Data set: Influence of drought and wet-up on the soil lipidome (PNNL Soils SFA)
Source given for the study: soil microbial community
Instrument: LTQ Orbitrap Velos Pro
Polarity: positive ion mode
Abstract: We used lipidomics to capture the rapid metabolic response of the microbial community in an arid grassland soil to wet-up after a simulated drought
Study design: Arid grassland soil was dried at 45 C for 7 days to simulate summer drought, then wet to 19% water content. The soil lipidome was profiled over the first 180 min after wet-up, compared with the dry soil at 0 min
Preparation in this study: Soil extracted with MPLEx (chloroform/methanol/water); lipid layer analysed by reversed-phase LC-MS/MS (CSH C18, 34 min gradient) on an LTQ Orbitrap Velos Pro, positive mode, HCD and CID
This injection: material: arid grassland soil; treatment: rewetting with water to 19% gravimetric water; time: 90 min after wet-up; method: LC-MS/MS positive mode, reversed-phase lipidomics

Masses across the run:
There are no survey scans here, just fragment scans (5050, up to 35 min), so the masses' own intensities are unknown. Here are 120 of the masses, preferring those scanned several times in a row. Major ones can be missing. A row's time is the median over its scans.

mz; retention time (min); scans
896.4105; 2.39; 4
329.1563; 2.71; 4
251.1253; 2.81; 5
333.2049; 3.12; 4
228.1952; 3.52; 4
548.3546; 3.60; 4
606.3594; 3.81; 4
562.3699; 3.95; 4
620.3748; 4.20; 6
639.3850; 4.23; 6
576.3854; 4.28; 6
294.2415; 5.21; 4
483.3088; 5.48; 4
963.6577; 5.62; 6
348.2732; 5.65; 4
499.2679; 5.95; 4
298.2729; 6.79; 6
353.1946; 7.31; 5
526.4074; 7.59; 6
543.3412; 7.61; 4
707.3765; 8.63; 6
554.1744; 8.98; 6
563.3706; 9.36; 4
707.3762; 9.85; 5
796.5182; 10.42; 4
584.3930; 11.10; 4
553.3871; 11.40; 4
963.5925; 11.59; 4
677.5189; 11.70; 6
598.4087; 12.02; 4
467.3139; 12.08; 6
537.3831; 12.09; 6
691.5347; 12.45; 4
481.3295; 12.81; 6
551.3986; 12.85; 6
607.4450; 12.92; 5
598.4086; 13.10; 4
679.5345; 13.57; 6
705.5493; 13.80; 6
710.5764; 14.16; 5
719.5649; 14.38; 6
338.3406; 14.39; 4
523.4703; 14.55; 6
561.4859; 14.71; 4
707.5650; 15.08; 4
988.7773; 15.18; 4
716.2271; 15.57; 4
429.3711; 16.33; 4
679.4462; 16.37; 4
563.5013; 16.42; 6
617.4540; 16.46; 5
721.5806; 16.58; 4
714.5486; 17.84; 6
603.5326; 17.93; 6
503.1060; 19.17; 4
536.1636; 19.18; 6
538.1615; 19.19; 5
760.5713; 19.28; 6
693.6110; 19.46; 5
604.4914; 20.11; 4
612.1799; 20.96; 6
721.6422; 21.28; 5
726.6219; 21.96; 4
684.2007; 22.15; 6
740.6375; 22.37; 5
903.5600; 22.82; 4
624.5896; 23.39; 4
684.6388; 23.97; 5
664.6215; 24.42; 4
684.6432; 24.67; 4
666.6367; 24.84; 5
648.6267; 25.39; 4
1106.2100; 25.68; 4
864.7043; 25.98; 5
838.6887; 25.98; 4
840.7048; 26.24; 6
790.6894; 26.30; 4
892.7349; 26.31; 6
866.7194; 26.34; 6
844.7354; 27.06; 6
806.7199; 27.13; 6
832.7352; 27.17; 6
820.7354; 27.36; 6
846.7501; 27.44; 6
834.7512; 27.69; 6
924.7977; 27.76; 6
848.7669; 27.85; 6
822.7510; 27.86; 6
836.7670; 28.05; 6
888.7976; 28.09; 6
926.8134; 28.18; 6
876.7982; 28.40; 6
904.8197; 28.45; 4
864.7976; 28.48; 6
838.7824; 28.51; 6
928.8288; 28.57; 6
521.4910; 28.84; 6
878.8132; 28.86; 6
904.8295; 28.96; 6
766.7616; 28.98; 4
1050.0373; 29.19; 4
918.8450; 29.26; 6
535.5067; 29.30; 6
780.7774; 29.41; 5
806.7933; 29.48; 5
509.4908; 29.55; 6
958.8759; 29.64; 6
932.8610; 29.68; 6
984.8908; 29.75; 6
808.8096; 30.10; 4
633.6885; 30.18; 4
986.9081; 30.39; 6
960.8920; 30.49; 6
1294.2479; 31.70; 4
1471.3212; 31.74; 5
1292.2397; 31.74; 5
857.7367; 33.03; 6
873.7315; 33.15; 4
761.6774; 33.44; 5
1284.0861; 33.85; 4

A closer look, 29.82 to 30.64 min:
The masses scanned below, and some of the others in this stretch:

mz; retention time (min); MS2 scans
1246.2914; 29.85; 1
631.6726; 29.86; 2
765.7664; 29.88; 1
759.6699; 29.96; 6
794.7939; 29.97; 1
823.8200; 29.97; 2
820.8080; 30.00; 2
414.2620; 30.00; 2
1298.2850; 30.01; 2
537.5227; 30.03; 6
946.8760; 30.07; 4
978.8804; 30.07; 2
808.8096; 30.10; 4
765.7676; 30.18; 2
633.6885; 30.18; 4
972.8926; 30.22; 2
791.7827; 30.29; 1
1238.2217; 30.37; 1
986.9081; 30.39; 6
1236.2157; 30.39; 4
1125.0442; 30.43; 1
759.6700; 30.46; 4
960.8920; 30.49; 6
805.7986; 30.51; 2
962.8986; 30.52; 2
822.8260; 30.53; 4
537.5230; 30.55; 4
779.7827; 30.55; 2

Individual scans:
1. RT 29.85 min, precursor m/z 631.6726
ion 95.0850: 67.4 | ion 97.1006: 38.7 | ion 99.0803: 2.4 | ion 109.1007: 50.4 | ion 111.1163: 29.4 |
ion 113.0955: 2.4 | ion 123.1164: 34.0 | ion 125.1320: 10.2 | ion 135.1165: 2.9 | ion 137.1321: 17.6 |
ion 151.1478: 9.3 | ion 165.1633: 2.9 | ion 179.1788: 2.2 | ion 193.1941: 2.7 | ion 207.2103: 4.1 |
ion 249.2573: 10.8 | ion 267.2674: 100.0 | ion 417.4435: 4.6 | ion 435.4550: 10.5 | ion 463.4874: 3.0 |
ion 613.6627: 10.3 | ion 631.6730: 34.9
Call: The ion is C44H87O+.
Ranked candidates for C44H86O [M+H]+:
CCCCCCCCC=CCCCCCCCC(=O)CCCCCCCCCCCCCCCCCCCCCCCCCC (in silico) 8%
CCCCCCCCCCCCCCCCCCCCCCCCCCC=CC(=O)CCCCCCCCCCCCCCC (in silico) 3%
other 89%
Annotated peaks:
95.0850 C7H11+
97.1006 C7H13+
109.1007 C8H13+
111.1163 C8H15+
123.1164 C9H15+
125.1320 C9H17+
137.1321 C10H17+
151.1478 C11H19+
207.2103 C15H27+
249.2573 C18H33+
267.2674 C18H35O+
417.4435 C30H57+
435.4550 C30H59O+
613.6627 C44H85+ (loss of H2O)
631.6730 C44H87O+ precursor

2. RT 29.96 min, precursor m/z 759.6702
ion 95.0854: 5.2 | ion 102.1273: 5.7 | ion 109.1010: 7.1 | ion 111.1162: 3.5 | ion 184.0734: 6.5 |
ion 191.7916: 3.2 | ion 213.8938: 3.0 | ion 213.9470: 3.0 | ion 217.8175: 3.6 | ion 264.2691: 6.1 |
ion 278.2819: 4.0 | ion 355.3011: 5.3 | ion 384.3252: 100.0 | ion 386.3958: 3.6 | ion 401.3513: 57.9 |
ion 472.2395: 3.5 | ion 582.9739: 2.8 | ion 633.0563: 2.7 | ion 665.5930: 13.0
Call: Fragments with one fitting formula: 109.1010 C8H13+, 102.1273 C6H16N+, 95.0854 C7H11+.

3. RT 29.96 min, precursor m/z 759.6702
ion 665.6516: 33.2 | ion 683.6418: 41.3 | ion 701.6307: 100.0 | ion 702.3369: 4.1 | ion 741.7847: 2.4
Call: Candidate ion formulas, none certain: C44H92N2O5P+, score 0.17.

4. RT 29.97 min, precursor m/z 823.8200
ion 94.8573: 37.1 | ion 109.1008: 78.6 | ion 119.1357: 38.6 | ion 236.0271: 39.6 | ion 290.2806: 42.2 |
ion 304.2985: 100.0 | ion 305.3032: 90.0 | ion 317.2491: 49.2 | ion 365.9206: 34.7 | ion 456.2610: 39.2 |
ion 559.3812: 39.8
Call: Tentatively the lipid Cer 52:1;O3 (C52H103NO4, [M+NH4]+).

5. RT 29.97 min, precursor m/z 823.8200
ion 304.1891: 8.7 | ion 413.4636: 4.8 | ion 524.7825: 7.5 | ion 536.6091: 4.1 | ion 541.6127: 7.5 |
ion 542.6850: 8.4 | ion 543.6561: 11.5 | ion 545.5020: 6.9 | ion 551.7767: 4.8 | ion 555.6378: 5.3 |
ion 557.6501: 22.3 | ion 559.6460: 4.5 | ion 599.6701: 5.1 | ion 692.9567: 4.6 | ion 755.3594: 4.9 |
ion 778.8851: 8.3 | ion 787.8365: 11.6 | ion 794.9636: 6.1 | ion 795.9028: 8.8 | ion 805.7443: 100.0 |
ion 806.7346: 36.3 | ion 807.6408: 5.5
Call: Ion formula probably C52H107N2O4+. This scan alone may not settle the call.

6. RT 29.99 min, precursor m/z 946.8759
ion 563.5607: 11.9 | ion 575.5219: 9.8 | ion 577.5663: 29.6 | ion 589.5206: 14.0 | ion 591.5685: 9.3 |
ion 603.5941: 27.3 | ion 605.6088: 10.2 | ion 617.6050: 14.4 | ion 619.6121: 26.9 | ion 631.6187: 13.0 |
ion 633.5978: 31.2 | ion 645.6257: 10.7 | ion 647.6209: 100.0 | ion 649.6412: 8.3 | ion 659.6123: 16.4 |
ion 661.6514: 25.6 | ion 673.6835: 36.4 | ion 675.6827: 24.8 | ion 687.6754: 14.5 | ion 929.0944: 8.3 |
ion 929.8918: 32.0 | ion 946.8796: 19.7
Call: Ion formula probably C60H116NO6+.

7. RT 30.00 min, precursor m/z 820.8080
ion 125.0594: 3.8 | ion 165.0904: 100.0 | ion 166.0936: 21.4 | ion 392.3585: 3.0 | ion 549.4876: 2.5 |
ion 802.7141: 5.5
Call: The ion is C53H106NO4+. This scan alone may not settle the call.
Annotated peaks:
165.0904 C10H13O2+

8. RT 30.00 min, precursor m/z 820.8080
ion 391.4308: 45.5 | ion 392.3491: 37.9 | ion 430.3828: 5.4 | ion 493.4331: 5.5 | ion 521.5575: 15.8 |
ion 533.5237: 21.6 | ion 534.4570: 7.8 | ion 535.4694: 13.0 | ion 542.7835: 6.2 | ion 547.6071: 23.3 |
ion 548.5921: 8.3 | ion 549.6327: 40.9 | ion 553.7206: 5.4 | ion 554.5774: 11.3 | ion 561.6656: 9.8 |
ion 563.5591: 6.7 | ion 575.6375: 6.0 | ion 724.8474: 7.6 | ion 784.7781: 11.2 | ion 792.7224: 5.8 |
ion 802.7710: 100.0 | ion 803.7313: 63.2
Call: Ion formula probably C53H106NO4+.

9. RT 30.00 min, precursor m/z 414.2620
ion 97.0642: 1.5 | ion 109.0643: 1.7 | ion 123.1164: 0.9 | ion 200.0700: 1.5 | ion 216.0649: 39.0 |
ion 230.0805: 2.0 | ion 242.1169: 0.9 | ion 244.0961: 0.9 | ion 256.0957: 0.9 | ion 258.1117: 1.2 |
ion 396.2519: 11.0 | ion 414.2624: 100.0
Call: Ion C25H36NO4+, likely [M+H]+ of C25H35NO4; structure open.
Ranked candidates for C25H35NO4 [M+H]+:
CCC(C)CC(C)CCC1CCCC(c2c(O)c(-c3ccc(O)cc3)c[nH]c2=O)O1 21%
CCC(C)CC(C)CCC1CCCC(c2c(O)c(-c3ccccc3)cn(O)c2=O)O1 (in silico) 4%
other 75%
Annotated peaks:
109.0643 C7H9O+
216.0649 C12H10NO3+
230.0805 C13H12NO3+
396.2519 C25H34NO3+ (loss of H2O)
414.2624 C25H36NO4+ precursor

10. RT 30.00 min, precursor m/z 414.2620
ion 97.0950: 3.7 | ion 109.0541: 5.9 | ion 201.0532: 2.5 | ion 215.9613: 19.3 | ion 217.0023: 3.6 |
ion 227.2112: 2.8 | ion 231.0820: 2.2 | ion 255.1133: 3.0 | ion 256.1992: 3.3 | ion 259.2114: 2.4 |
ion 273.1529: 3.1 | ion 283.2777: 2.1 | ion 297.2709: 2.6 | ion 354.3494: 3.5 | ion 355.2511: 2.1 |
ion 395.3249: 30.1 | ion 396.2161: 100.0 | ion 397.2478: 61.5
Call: The ion is C25H36NO4+. This scan alone may not settle the call. Much of the strong signal is not assigned to this ion.

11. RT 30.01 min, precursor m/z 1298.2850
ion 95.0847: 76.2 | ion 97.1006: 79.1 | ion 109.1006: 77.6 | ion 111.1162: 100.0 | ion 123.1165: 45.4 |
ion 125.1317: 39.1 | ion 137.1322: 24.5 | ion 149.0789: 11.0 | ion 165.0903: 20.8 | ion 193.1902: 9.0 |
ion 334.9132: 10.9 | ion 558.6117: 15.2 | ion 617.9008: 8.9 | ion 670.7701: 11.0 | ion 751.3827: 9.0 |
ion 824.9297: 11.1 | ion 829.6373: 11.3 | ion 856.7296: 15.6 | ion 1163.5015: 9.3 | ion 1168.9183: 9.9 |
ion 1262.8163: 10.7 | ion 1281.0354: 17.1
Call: Fragments with one fitting formula: 137.1322 C10H17+, 125.1317 C9H17+, 123.1165 C9H15+, 111.1162 C8H15+, 109.1006 C8H13+, 97.1006 C7H13+, 95.0847 C7H11+.

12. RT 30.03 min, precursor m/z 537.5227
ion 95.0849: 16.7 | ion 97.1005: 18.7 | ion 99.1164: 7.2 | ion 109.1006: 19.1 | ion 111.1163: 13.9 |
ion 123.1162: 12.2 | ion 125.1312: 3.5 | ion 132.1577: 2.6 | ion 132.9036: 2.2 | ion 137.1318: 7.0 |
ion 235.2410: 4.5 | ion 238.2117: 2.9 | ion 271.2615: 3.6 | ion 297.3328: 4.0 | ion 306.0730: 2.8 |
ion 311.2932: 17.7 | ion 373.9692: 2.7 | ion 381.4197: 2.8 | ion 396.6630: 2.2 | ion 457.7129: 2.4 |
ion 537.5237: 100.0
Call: Candidate ion formulas, none certain: C35H69O3+, score 0.74. If right, neutral C35H68O3, [M+H]+. If C35H69O3+: assigned product ions: 311.2932 C20H39O2+, 271.2615 C17H35O2+, 235.2410 C17H31+, 137.1318 C10H17+, 125.1312 C9H17+, 123.1162 C9H15+, 111.1163 C8H15+, 109.1006 C8H13+, 99.1164 C7H15+, 97.1005 C7H13+, 95.0849 C7H11+.

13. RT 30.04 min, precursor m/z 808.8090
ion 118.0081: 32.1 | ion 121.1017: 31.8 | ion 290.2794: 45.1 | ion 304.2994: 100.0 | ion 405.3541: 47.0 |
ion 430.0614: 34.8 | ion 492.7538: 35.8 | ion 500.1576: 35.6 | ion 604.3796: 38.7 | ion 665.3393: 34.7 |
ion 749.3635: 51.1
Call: Ion formula probably C52H106NO4+.

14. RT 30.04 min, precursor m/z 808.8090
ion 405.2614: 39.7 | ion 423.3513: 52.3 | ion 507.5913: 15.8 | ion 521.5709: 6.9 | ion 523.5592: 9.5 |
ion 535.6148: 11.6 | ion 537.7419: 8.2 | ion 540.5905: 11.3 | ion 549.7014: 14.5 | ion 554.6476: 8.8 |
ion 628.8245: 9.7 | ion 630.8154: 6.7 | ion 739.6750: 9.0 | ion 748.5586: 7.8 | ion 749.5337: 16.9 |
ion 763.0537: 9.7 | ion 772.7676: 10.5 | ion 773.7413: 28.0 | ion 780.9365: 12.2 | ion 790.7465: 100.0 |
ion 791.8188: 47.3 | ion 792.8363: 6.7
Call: Ion formula probably C52H106NO4+. This scan alone may not settle the call.

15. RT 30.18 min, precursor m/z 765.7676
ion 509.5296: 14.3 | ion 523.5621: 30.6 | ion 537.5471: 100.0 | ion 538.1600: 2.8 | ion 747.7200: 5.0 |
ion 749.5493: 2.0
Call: Ion formula probably C50H101O4+. This scan alone may not settle the call. Much of the strong signal is not assigned to this ion.

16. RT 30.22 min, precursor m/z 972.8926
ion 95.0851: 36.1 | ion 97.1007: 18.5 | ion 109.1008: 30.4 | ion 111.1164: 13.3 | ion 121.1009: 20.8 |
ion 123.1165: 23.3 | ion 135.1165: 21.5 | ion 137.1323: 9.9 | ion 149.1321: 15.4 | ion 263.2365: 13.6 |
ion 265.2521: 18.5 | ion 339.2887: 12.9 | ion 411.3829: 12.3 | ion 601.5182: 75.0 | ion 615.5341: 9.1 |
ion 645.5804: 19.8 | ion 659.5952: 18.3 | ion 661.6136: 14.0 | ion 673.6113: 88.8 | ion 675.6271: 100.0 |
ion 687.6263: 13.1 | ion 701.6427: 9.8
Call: triacylglycerol; TG 59:3; C62H114O6; [M+NH4]+. Only the total of carbons and double bonds is known.
Annotated peaks:
95.0851 C7H11+
97.1007 C7H13+
109.1008 C8H13+
111.1164 C8H15+
121.1009 C9H13+
123.1165 C9H15+
135.1165 C10H15+
137.1323 C10H17+
149.1321 C11H17+
263.2365 C18H31O+
265.2521 C18H33O+
339.2887 C21H39O3+
411.3829 C26H51O3+
601.5182 C39H69O4+
615.5341 C40H71O4+
645.5804 C42H77O4+
659.5952 C43H79O4+
661.6136 C43H81O4+
673.6113 C44H81O4+
675.6271 C44H83O4+
687.6263 C45H83O4+
701.6427 C46H85O4+

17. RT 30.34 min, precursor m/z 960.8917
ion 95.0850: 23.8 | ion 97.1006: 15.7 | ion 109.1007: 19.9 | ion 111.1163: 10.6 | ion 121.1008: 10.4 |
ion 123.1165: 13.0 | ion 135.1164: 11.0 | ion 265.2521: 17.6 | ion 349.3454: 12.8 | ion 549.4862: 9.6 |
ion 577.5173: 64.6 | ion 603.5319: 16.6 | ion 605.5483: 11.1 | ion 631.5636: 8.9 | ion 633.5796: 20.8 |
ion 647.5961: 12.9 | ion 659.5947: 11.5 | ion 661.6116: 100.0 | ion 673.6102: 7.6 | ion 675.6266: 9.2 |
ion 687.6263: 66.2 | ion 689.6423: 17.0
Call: Lipid: TG 58:2 (C61H114O6, [M+NH4]+).
Annotated peaks:
95.0850 C7H11+
97.1006 C7H13+
109.1007 C8H13+
111.1163 C8H15+
121.1008 C9H13+
123.1165 C9H15+
135.1164 C10H15+
265.2521 C18H33O+
349.3454 C24H45O+
549.4862 C35H65O4+
577.5173 C37H69O4+
603.5319 C39H71O4+
605.5483 C39H73O4+
631.5636 C41H75O4+
633.5796 C41H77O4+
647.5961 C42H79O4+
659.5947 C43H79O4+
661.6116 C43H81O4+
673.6102 C44H81O4+
675.6266 C44H83O4+
687.6263 C45H83O4+
689.6423 C45H85O4+

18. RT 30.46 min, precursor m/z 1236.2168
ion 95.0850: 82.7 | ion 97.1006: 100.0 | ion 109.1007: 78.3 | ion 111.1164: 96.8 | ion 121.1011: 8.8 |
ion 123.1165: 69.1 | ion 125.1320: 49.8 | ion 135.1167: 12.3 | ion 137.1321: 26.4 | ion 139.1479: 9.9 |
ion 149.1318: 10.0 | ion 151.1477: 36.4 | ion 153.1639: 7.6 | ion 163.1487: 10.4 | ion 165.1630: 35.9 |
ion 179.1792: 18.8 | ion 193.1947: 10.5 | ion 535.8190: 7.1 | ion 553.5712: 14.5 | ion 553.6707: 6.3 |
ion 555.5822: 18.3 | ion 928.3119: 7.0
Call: Fragments with one fitting formula: 165.1630 C12H21+, 153.1639 C11H21+, 151.1477 C11H19+, 149.1318 C11H17+, 139.1479 C10H19+, 137.1321 C10H17+, 135.1167 C10H15+, 125.1320 C9H17+, 123.1165 C9H15+, 121.1011 C9H13+, 111.1164 C8H15+, 109.1007 C8H13+, 97.1006 C7H13+, 95.0850 C7H11+.

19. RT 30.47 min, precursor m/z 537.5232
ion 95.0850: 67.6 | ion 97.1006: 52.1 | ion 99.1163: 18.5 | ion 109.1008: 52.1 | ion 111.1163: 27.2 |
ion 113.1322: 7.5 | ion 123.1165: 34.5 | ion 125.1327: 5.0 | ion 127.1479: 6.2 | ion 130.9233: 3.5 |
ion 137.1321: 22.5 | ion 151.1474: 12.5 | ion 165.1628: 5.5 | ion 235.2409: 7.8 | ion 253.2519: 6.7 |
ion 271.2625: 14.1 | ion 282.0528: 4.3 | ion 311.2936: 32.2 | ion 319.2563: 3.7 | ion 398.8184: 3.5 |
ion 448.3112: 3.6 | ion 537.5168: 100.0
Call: Candidate ion formulas, none certain: C35H69O3+, score 0.75. If right, neutral C35H68O3, [M+H]+. If C35H69O3+: fragments: 311.2936 C20H39O2+, 271.2625 C17H35O2+, 253.2519 C17H33O+, 235.2409 C17H31+, 165.1628 C12H21+, 151.1474 C11H19+, 137.1321 C10H17+, 127.1479 C9H19+, 125.1327 C9H17+, 123.1165 C9H15+, 113.1322 C8H17+, 111.1163 C8H15+, 109.1008 C8H13+, 99.1163 C7H15+, 97.1006 C7H13+, 95.0850 C7H11+.

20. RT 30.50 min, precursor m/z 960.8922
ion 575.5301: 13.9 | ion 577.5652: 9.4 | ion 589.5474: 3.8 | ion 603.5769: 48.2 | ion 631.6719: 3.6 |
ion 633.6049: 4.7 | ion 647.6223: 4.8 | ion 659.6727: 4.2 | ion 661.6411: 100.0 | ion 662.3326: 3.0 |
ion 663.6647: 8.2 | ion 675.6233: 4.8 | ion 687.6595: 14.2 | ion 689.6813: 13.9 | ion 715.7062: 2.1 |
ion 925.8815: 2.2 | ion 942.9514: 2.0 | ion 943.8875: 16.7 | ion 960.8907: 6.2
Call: Ion formula probably C61H118NO6+. This scan alone may not settle the call.

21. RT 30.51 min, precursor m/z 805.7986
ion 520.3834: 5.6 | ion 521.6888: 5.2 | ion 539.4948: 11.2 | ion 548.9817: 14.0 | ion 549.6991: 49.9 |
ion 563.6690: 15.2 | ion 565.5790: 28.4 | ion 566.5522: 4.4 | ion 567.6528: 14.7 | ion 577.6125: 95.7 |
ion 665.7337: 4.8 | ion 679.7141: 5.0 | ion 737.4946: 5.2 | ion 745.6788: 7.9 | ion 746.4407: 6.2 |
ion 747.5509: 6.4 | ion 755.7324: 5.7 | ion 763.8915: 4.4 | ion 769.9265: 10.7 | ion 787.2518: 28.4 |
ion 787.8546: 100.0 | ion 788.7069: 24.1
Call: Ion formula probably C53H105O4+. This ion alone may not settle the call.

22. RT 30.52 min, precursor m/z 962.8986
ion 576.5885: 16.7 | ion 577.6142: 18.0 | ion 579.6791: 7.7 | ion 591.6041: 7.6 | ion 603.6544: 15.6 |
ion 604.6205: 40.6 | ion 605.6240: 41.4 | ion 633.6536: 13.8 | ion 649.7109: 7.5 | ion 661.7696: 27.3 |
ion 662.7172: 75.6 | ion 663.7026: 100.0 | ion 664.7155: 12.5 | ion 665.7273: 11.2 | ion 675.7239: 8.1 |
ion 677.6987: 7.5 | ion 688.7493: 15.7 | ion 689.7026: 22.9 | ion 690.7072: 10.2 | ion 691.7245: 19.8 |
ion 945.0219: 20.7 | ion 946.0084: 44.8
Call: Ion formula probably C61H118NO6+. The selected precursor is its M+2 isotope peak.

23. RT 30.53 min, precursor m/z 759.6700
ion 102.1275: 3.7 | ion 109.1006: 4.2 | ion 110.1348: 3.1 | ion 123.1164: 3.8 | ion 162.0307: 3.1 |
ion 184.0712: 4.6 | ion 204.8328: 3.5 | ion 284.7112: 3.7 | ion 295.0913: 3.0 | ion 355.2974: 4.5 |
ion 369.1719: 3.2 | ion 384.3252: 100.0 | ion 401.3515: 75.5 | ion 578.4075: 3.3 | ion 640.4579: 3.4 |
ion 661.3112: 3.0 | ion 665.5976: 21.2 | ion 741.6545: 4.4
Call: Candidate ion formulas, none certain: C44H92N2O5P+, score 0.22.

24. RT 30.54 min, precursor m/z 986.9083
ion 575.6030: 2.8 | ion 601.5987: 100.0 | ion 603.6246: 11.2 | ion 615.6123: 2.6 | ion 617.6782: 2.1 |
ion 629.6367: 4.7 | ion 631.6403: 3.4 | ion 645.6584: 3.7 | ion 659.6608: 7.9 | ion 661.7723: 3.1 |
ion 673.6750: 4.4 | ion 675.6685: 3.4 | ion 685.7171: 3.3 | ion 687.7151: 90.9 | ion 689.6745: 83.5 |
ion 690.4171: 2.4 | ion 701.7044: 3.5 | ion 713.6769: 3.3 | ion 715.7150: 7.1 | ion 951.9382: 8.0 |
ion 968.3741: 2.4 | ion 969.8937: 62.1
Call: The ion is C63H120NO6+.

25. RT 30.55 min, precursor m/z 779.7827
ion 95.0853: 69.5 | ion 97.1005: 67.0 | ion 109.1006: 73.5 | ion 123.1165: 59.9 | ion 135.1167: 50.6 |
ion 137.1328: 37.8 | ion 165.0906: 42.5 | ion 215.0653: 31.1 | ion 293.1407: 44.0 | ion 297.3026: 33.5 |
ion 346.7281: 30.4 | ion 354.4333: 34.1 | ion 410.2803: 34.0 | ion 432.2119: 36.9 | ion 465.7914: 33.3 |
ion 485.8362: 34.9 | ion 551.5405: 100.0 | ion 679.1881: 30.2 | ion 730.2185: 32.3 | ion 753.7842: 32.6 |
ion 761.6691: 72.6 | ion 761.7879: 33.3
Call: Ion formula probably C51H103O4+. This scan alone may not settle the call.

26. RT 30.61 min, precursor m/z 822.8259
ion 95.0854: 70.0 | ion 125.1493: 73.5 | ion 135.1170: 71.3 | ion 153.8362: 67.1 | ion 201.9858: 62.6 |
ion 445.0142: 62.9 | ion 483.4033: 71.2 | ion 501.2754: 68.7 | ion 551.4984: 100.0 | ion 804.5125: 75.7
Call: Ion formula probably C53H108NO4+. This scan alone may not settle the call.

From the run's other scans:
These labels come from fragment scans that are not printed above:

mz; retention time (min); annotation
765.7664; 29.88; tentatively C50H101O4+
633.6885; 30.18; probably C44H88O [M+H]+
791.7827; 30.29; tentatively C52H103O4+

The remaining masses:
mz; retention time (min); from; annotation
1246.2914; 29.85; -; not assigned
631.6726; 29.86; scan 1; C44H87O+
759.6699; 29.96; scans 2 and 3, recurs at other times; not assigned (perhaps background, or a peak's tail)
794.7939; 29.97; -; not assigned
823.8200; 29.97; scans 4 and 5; tentatively Cer 52:1;O3, C52H103NO4 [M+NH4]+
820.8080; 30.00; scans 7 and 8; probably C53H106NO4+
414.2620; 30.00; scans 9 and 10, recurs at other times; probably C25H35NO4 [M+H]+ (perhaps background, or a peak's tail)
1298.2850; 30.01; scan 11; not assigned
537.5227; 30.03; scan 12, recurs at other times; not assigned (perhaps background, or a peak's tail)
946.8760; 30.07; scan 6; tentatively C60H116NO6+
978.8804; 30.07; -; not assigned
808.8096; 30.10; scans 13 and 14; tentatively C52H106NO4+
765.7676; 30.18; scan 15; tentatively C50H101O4+ (the spectrum may be mixed)
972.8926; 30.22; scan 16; TG 59:3, C62H114O6 [M+NH4]+
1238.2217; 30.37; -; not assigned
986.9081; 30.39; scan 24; probably C63H120NO6+
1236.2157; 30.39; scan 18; not assigned
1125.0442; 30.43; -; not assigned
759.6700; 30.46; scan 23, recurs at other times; not assigned (perhaps background, or a peak's tail)
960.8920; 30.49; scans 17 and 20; TG 58:2, C61H114O6 [M+NH4]+
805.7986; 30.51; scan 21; tentatively C53H105O4+
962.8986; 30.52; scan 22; perhaps an isotope peak of C61H118NO6+
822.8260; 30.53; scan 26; tentatively C53H108NO4+
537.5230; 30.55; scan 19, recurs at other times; not assigned (perhaps background, or a peak's tail)
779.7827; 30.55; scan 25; tentatively C51H103O4+